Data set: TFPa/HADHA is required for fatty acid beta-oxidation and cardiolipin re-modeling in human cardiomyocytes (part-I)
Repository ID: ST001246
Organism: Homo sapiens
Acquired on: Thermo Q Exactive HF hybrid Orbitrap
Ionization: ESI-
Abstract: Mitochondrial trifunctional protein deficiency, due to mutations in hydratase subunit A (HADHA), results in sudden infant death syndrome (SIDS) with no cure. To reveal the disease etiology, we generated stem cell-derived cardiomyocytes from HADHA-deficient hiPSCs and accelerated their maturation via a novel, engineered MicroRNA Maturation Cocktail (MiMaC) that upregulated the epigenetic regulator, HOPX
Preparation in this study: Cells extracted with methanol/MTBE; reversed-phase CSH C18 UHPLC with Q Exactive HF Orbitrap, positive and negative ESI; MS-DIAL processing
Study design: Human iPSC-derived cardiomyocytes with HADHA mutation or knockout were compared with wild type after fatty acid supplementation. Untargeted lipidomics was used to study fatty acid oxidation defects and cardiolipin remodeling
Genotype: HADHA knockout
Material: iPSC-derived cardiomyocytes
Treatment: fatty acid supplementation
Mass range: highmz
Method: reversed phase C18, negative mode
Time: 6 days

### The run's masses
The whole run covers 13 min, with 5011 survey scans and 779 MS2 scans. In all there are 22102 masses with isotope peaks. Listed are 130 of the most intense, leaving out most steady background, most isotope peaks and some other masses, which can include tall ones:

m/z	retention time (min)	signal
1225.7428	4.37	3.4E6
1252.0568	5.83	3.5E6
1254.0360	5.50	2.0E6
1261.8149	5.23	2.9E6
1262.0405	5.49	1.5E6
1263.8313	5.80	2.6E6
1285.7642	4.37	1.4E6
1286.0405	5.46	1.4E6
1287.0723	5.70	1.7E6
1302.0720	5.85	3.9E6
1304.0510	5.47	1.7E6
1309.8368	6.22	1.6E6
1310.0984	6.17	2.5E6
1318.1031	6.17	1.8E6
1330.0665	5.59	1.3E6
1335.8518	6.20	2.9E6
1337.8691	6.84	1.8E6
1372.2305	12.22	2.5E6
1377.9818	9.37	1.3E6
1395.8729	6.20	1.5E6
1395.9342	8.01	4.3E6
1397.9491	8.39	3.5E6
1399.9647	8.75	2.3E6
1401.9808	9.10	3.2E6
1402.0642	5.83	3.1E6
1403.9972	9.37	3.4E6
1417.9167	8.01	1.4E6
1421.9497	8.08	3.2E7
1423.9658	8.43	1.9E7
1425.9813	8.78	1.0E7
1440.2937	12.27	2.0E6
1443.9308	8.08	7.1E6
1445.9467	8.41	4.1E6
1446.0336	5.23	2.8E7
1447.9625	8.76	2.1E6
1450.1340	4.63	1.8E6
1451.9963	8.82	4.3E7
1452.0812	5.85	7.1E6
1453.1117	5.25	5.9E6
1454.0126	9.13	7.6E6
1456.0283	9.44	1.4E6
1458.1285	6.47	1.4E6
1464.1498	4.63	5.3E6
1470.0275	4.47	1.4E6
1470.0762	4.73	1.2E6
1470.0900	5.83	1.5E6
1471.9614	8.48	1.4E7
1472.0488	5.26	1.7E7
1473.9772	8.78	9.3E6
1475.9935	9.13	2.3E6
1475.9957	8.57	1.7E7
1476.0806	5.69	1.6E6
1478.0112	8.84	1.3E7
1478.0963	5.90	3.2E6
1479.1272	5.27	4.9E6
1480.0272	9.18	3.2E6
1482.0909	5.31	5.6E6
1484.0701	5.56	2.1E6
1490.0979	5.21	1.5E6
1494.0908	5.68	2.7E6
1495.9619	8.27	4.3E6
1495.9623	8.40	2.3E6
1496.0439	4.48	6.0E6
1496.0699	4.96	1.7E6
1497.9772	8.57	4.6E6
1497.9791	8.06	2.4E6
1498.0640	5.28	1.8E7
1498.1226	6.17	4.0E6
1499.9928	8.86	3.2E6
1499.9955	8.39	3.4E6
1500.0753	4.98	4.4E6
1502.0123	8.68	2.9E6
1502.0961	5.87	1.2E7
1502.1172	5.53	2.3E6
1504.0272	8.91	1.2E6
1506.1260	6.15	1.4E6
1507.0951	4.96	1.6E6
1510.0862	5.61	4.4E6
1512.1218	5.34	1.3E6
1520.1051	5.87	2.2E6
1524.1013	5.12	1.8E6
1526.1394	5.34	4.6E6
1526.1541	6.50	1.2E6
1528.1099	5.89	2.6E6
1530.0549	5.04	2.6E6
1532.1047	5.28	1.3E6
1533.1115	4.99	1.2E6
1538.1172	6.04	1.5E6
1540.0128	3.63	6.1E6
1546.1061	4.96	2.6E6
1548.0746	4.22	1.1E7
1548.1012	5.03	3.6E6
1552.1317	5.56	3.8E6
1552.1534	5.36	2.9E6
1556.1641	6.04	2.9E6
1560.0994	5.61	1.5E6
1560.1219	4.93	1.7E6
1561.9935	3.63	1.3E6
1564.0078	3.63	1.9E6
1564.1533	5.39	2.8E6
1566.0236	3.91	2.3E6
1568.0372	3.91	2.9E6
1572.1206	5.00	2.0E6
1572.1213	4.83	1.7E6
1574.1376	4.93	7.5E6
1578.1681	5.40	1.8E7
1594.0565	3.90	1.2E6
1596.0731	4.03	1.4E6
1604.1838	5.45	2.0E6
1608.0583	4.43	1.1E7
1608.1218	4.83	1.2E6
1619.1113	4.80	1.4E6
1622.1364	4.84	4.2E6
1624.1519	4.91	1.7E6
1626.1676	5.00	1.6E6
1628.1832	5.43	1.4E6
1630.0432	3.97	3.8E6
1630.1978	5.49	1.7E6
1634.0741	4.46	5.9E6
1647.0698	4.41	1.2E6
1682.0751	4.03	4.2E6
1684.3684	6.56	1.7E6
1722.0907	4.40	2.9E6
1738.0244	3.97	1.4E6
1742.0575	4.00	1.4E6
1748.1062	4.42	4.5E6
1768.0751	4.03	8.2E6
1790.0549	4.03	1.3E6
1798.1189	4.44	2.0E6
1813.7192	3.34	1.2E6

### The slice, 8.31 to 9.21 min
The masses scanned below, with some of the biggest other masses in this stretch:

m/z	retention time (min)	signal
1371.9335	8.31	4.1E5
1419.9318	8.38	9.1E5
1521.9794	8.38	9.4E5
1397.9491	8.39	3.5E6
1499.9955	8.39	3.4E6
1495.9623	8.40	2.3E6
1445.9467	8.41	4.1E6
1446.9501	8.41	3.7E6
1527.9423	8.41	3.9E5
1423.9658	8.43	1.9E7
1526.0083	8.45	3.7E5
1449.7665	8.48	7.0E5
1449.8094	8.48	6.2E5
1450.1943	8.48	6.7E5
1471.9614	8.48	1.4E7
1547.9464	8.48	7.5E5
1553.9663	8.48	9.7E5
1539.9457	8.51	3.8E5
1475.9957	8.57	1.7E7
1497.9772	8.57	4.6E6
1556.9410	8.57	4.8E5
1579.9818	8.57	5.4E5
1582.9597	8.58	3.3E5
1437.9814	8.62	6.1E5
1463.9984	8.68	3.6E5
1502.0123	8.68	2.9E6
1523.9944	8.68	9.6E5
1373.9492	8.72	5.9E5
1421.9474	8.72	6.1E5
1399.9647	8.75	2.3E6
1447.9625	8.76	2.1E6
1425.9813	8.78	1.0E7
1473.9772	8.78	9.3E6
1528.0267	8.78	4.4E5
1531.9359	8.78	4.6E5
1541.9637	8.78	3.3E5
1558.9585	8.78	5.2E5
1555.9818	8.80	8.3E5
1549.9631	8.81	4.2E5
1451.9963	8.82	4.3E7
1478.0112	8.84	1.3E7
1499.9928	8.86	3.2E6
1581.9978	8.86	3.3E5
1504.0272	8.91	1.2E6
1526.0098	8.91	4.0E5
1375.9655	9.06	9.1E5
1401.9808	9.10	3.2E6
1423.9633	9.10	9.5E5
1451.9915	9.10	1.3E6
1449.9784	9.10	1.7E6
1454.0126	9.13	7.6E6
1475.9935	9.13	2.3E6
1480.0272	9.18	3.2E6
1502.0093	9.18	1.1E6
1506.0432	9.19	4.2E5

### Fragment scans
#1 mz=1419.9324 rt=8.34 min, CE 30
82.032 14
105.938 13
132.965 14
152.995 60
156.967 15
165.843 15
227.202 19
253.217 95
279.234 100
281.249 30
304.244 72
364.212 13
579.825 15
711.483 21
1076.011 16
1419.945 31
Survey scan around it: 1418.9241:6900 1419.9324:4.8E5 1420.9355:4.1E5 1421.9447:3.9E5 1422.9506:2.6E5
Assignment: Ion formula probably C79H137O17P2-. A better scan would help confirm this. Estimated probability 0.73.

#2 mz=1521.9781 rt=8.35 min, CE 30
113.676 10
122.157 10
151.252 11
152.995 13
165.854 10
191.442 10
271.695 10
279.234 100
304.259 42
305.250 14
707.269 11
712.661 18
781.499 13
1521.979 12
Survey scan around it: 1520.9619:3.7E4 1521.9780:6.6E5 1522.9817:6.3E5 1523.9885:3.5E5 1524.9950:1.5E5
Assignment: Fragments: 305.250 C20H33O2-, 279.234 C18H31O2-, 152.995 C3H6O5P-. A weak lead: CL 78:13, C87H144O17P2, [M-H]-.

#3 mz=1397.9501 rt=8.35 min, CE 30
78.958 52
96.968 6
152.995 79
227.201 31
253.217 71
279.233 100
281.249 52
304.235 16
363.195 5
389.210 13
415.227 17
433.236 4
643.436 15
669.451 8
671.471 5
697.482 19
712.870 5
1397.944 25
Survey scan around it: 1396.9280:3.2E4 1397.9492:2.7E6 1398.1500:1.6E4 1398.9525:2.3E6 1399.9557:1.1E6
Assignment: Fragments: 433.236 C21H38O7P-, 389.210 C19H34O6P-, 279.233 C18H31O2-, 253.217 C16H29O2-, 227.201 C14H27O2-, 152.995 C3H6O5P-. A weak lead: CL 68:5, C77H140O17P2, [M-H]-. Estimated probability 0.54.

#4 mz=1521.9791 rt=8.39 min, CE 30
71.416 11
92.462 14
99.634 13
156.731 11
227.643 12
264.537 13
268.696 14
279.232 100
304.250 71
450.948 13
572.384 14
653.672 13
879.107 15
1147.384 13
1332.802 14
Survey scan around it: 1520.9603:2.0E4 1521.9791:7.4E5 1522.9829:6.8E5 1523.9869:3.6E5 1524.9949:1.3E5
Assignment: Ion formula probably C85H144NaO17P2-. Another ion of the same compound would help confirm this. Much of the strong signal is not assigned to this ion.

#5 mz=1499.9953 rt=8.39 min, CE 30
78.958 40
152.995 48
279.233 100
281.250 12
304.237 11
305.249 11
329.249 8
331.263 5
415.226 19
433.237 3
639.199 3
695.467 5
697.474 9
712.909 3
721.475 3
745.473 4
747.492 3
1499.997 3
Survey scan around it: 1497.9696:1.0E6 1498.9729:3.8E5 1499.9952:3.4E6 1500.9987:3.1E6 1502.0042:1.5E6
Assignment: A weak lead: CL 76:10, C85H146O17P2, [M-H]-. A better scan would help confirm this. Estimated probability 0.69.

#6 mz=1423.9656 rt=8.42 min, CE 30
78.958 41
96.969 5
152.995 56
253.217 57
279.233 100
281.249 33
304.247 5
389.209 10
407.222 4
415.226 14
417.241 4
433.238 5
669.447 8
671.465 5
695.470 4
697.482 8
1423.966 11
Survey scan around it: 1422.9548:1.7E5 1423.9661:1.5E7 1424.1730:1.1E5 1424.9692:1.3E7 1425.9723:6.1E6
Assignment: Assigned ions: 389.209 C19H34O6P-, 279.233 C18H31O2-, 253.217 C16H29O2-, 152.995 C3H6O5P-. Likely formula C79H142O17P2 ([M-H]-, ion C79H141O17P2-). Estimated probability 0.82. Class: Glycerophospholipids.

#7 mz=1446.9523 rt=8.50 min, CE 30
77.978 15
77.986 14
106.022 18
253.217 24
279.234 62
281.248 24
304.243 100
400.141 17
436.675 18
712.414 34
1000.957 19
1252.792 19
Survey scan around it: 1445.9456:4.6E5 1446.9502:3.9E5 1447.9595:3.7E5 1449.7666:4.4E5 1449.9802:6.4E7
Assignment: Ion formula probably C81H139O17P2-. The selected precursor is its M+1 isotope peak.

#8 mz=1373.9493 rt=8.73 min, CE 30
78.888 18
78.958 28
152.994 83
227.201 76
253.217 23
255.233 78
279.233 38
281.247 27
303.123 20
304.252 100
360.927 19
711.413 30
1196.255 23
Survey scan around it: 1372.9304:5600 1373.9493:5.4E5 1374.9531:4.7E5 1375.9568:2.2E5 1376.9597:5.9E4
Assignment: Assigned ions: 255.233 C16H31O2-, 227.201 C14H27O2-. Ion formula probably C75H139O17P2-.

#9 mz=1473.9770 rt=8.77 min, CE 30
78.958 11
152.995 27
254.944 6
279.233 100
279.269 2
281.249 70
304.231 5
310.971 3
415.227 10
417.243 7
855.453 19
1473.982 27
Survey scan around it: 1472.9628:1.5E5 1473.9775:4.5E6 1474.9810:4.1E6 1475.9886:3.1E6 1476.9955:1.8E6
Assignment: Assigned ions: 417.243 C28H33O3-, 279.233 C18H31O2-. Ion formula probably C83H143O17P2-. Estimated probability 0.64.

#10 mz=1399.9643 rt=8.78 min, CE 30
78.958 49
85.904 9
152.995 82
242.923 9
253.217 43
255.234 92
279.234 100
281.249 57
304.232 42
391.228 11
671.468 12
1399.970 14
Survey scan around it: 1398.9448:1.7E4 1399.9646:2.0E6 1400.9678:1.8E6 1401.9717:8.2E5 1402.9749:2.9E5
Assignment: Fragments: 279.234 C18H31O2-, 255.234 C16H31O2-, 253.217 C16H29O2-, 152.995 C3H6O5P-. Ion formula probably C77H141O17P2-. Estimated probability 0.71.

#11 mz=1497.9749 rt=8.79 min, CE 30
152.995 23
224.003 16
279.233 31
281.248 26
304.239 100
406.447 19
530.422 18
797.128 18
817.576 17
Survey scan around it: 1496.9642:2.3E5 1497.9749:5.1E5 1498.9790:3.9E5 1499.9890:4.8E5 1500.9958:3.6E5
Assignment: A weak lead: CL 74:8, C83H146O17P2, [M+Na-2H]-. Another ion of the same compound would help confirm this. Estimated probability 0.69.

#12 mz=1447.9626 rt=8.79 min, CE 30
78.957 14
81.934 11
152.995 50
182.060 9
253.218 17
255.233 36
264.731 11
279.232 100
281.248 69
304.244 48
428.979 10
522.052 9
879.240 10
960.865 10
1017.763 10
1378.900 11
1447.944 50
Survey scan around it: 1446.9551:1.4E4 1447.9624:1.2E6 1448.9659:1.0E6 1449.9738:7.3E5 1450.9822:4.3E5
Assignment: Ion formula probably C79H142NaO17P2-. Another ion of the same compound would help confirm this. Estimated probability 0.78.

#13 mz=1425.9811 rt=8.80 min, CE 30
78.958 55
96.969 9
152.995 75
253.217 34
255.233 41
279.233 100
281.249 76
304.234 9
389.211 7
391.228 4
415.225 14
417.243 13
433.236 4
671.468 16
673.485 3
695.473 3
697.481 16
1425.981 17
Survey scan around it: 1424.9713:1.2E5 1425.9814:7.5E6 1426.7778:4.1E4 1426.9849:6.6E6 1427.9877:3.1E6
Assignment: Assigned ions: 279.233 C18H31O2-, 152.995 C3H6O5P-. Ion formula probably C79H143O17P2-. Estimated probability 0.69. Class: Glycerophospholipids.

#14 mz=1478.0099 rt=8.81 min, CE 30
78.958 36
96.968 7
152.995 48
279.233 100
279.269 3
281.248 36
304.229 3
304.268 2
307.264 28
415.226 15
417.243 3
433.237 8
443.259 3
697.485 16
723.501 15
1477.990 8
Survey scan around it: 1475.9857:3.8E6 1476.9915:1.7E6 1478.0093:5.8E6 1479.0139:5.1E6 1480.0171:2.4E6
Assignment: A weak lead: CL 74:8, C83H146O17P2, [M-H]-. The selected precursor is its M+2 isotope peak. Estimated probability 0.54.

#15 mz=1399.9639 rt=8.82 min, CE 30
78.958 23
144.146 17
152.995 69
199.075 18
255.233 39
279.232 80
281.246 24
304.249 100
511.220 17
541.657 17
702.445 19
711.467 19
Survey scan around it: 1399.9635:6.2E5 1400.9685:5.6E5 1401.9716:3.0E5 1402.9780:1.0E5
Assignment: Ion formula probably C77H141O17P2-. A better scan would help confirm this. Estimated probability 0.69.

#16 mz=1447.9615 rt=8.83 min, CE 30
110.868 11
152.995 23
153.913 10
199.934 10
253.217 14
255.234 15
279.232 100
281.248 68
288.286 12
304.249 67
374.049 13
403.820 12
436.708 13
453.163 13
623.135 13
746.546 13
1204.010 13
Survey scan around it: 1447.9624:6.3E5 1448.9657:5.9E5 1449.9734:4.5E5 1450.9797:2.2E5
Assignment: Ion formula probably C79H142NaO17P2-. Another ion of the same compound would help confirm this. Estimated probability 0.78.

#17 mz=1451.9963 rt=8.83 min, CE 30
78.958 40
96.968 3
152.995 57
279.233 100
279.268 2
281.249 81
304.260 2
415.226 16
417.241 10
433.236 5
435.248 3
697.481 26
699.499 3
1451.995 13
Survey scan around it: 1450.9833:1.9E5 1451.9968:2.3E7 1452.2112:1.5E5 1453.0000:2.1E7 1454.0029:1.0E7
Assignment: Ion formula probably C81H145O17P2-. Estimated probability 0.66.

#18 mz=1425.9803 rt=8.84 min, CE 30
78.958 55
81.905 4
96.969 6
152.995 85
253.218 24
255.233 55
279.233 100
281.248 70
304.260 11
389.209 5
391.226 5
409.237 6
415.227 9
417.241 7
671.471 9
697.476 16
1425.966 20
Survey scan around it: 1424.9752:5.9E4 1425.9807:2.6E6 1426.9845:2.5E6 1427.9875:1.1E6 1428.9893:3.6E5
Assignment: Peaks explained: 389.209 C19H34O6P-, 279.233 C18H31O2-, 255.233 C16H31O2-, 253.218 C16H29O2-, 152.995 C3H6O5P-, 96.969 H2O4P-. Ion formula probably C79H143O17P2-. Estimated probability 0.69. Class: Glycerophospholipids.

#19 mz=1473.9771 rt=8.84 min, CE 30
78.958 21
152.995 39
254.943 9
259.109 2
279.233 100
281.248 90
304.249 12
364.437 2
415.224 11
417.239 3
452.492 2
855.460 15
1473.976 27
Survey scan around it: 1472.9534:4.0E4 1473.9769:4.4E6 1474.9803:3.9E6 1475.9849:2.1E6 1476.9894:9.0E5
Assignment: Peaks explained: 415.224 C21H36O6P-, 279.233 C18H31O2-. Ion formula probably C83H143O17P2-. Estimated probability 0.64.

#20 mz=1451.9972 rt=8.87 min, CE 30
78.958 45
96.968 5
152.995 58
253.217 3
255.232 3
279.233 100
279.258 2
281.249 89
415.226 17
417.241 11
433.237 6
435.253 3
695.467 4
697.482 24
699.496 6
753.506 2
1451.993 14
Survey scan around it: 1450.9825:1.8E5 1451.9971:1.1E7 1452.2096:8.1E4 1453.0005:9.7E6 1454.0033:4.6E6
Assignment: Fragment formulas: 279.233 C18H31O2-, 152.995 C3H6O5P-. Ion formula probably C81H145O17P2-. Estimated probability 0.66.

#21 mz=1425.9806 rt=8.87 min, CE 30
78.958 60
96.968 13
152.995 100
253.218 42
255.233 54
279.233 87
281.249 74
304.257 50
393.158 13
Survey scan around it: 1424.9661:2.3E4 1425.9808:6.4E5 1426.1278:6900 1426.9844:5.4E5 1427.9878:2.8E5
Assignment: Fragments: 393.158 C17H31O6P2-, 279.233 C18H31O2-, 255.233 C16H31O2-, 253.218 C16H29O2-, 152.995 C3H6O5P-. Ion formula probably C79H143O17P2-. Estimated probability 0.80. Class: Glycerophospholipids.

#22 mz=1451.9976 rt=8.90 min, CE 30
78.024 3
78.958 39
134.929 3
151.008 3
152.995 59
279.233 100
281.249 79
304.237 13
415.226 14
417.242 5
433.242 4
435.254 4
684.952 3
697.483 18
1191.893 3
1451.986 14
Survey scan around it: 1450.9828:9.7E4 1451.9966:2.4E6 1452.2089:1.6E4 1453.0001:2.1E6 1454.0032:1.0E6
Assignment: Fragments: 279.233 C18H31O2-, 152.995 C3H6O5P-. Ion formula probably C81H145O17P2-. Estimated probability 0.66.

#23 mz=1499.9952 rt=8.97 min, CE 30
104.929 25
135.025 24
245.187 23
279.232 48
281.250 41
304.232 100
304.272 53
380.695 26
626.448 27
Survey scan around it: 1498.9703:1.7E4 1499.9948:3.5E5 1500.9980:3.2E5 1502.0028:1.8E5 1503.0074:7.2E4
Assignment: Ion formula probably C85H145O17P2-. Estimated probability 0.55.

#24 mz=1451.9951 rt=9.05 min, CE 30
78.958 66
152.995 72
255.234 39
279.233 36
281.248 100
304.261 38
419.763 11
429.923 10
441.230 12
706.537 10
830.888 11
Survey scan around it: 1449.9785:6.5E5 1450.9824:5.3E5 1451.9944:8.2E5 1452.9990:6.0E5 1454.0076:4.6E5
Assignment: A weak lead: CL 72:7, C81H144O17P2, [M-H]-. The selected precursor is its M+2 isotope peak. Estimated probability 0.67.

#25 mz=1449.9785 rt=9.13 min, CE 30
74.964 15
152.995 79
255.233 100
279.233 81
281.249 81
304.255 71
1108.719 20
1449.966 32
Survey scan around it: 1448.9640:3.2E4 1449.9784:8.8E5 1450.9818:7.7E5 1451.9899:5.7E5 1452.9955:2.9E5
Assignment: Ion formula probably C81H143O17P2-. A better scan would help confirm this. Estimated probability 0.73.

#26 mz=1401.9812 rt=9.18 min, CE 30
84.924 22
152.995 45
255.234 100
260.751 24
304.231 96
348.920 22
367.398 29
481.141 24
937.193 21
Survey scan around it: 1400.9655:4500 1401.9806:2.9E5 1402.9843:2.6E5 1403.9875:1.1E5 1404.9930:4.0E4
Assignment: Assigned product ions: 255.234 C16H31O2-, 152.995 C3H6O5P-. Ion formula probably C77H143O17P2-. Estimated probability 0.55.

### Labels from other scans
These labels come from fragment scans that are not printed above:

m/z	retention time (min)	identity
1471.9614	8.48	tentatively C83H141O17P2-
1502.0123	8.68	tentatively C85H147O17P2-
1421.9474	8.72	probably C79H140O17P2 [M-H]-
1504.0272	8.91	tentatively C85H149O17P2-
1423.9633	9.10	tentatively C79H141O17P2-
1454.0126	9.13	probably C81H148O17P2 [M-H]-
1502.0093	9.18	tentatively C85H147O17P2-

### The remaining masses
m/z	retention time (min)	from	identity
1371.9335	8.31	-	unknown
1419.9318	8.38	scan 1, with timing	tentatively C79H137O17P2-, though it may just be [M+Na-2H]- of the molecule that gives 1397.9491 (tentatively CL 68:5)
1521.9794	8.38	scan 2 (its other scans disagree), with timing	tentatively CL 78:13, C87H144O17P2 [M-H]-, though it may just be [M+Na-2H]- of the molecule that gives 1499.9955 (tentatively CL 76:10)
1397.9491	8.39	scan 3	tentatively CL 68:5, C77H140O17P2 [M-H]-
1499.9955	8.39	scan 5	tentatively CL 76:10, C85H146O17P2 [M-H]-
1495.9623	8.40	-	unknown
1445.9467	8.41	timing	probably [M+Na-2H]- of the molecule that gives 1423.9658 (C79H142O17P2)
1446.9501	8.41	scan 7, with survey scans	probably an isotope peak of 1445.9467
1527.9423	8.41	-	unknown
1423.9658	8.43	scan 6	probably C79H142O17P2 [M-H]-
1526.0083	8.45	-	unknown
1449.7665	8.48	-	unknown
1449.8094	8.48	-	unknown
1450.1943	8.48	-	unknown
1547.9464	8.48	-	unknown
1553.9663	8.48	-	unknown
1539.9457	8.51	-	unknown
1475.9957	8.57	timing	probably [M-H]- of the molecule that gives 1497.9772 (tentatively CL 74:8)
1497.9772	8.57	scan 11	tentatively CL 74:8, C83H146O17P2 [M+Na-2H]-
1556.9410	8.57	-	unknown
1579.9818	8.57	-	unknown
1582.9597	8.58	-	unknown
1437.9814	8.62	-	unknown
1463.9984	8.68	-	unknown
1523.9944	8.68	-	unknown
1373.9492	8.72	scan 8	tentatively C75H139O17P2-
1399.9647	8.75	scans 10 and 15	tentatively C77H141O17P2-
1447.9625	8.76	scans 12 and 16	tentatively C79H142NaO17P2-
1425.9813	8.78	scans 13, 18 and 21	tentatively C79H143O17P2-
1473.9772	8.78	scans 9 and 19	tentatively C83H143O17P2-, which with 1541.9637 and 1555.9818 fits [M-H]- of C83H144O17P2
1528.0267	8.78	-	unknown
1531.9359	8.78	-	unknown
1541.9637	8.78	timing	probably [M-H+HCOONa]- of the molecule that gives 1473.9772 (tentatively C83H144O17P2)
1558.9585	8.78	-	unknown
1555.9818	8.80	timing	probably [M-H+CH3COONa]- of the molecule that gives 1473.9772 (tentatively C83H144O17P2)
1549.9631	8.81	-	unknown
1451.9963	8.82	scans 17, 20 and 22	tentatively C81H145O17P2-
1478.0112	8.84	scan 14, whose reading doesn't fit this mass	unknown
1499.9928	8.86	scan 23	tentatively C85H145O17P2-
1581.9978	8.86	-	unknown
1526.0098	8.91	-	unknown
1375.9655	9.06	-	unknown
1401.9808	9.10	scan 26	tentatively C77H143O17P2-
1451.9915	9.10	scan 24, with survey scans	probably an isotope peak of 1449.9784
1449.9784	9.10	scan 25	tentatively C81H143O17P2-
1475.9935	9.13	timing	probably [M+Na-2H]- of the molecule that gives 1454.0126 (C81H148O17P2)
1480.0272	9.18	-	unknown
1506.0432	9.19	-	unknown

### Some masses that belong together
- At 8.43 min, 2 masses probably come from one molecule, C79H142O17P2: 1423.9658 [M-H]- and 1445.9467 [M+Na-2H]-.
- At 8.57 min, 2 masses probably come from one molecule, tentatively CL 74:8 (C83H146O17P2): 1497.9772 [M+Na-2H]- and 1475.9957 [M-H]-.
- At 8.78 min, 3 masses probably come from one molecule, C83H144O17P2: 1473.9772 [M-H]-, 1541.9637 [M-H+HCOONa]- and 1555.9818 [M-H+CH3COONa]-.
- At 9.13 min, 2 masses probably come from one molecule, C81H148O17P2: 1454.0126 [M-H]- and 1475.9935 [M+Na-2H]-.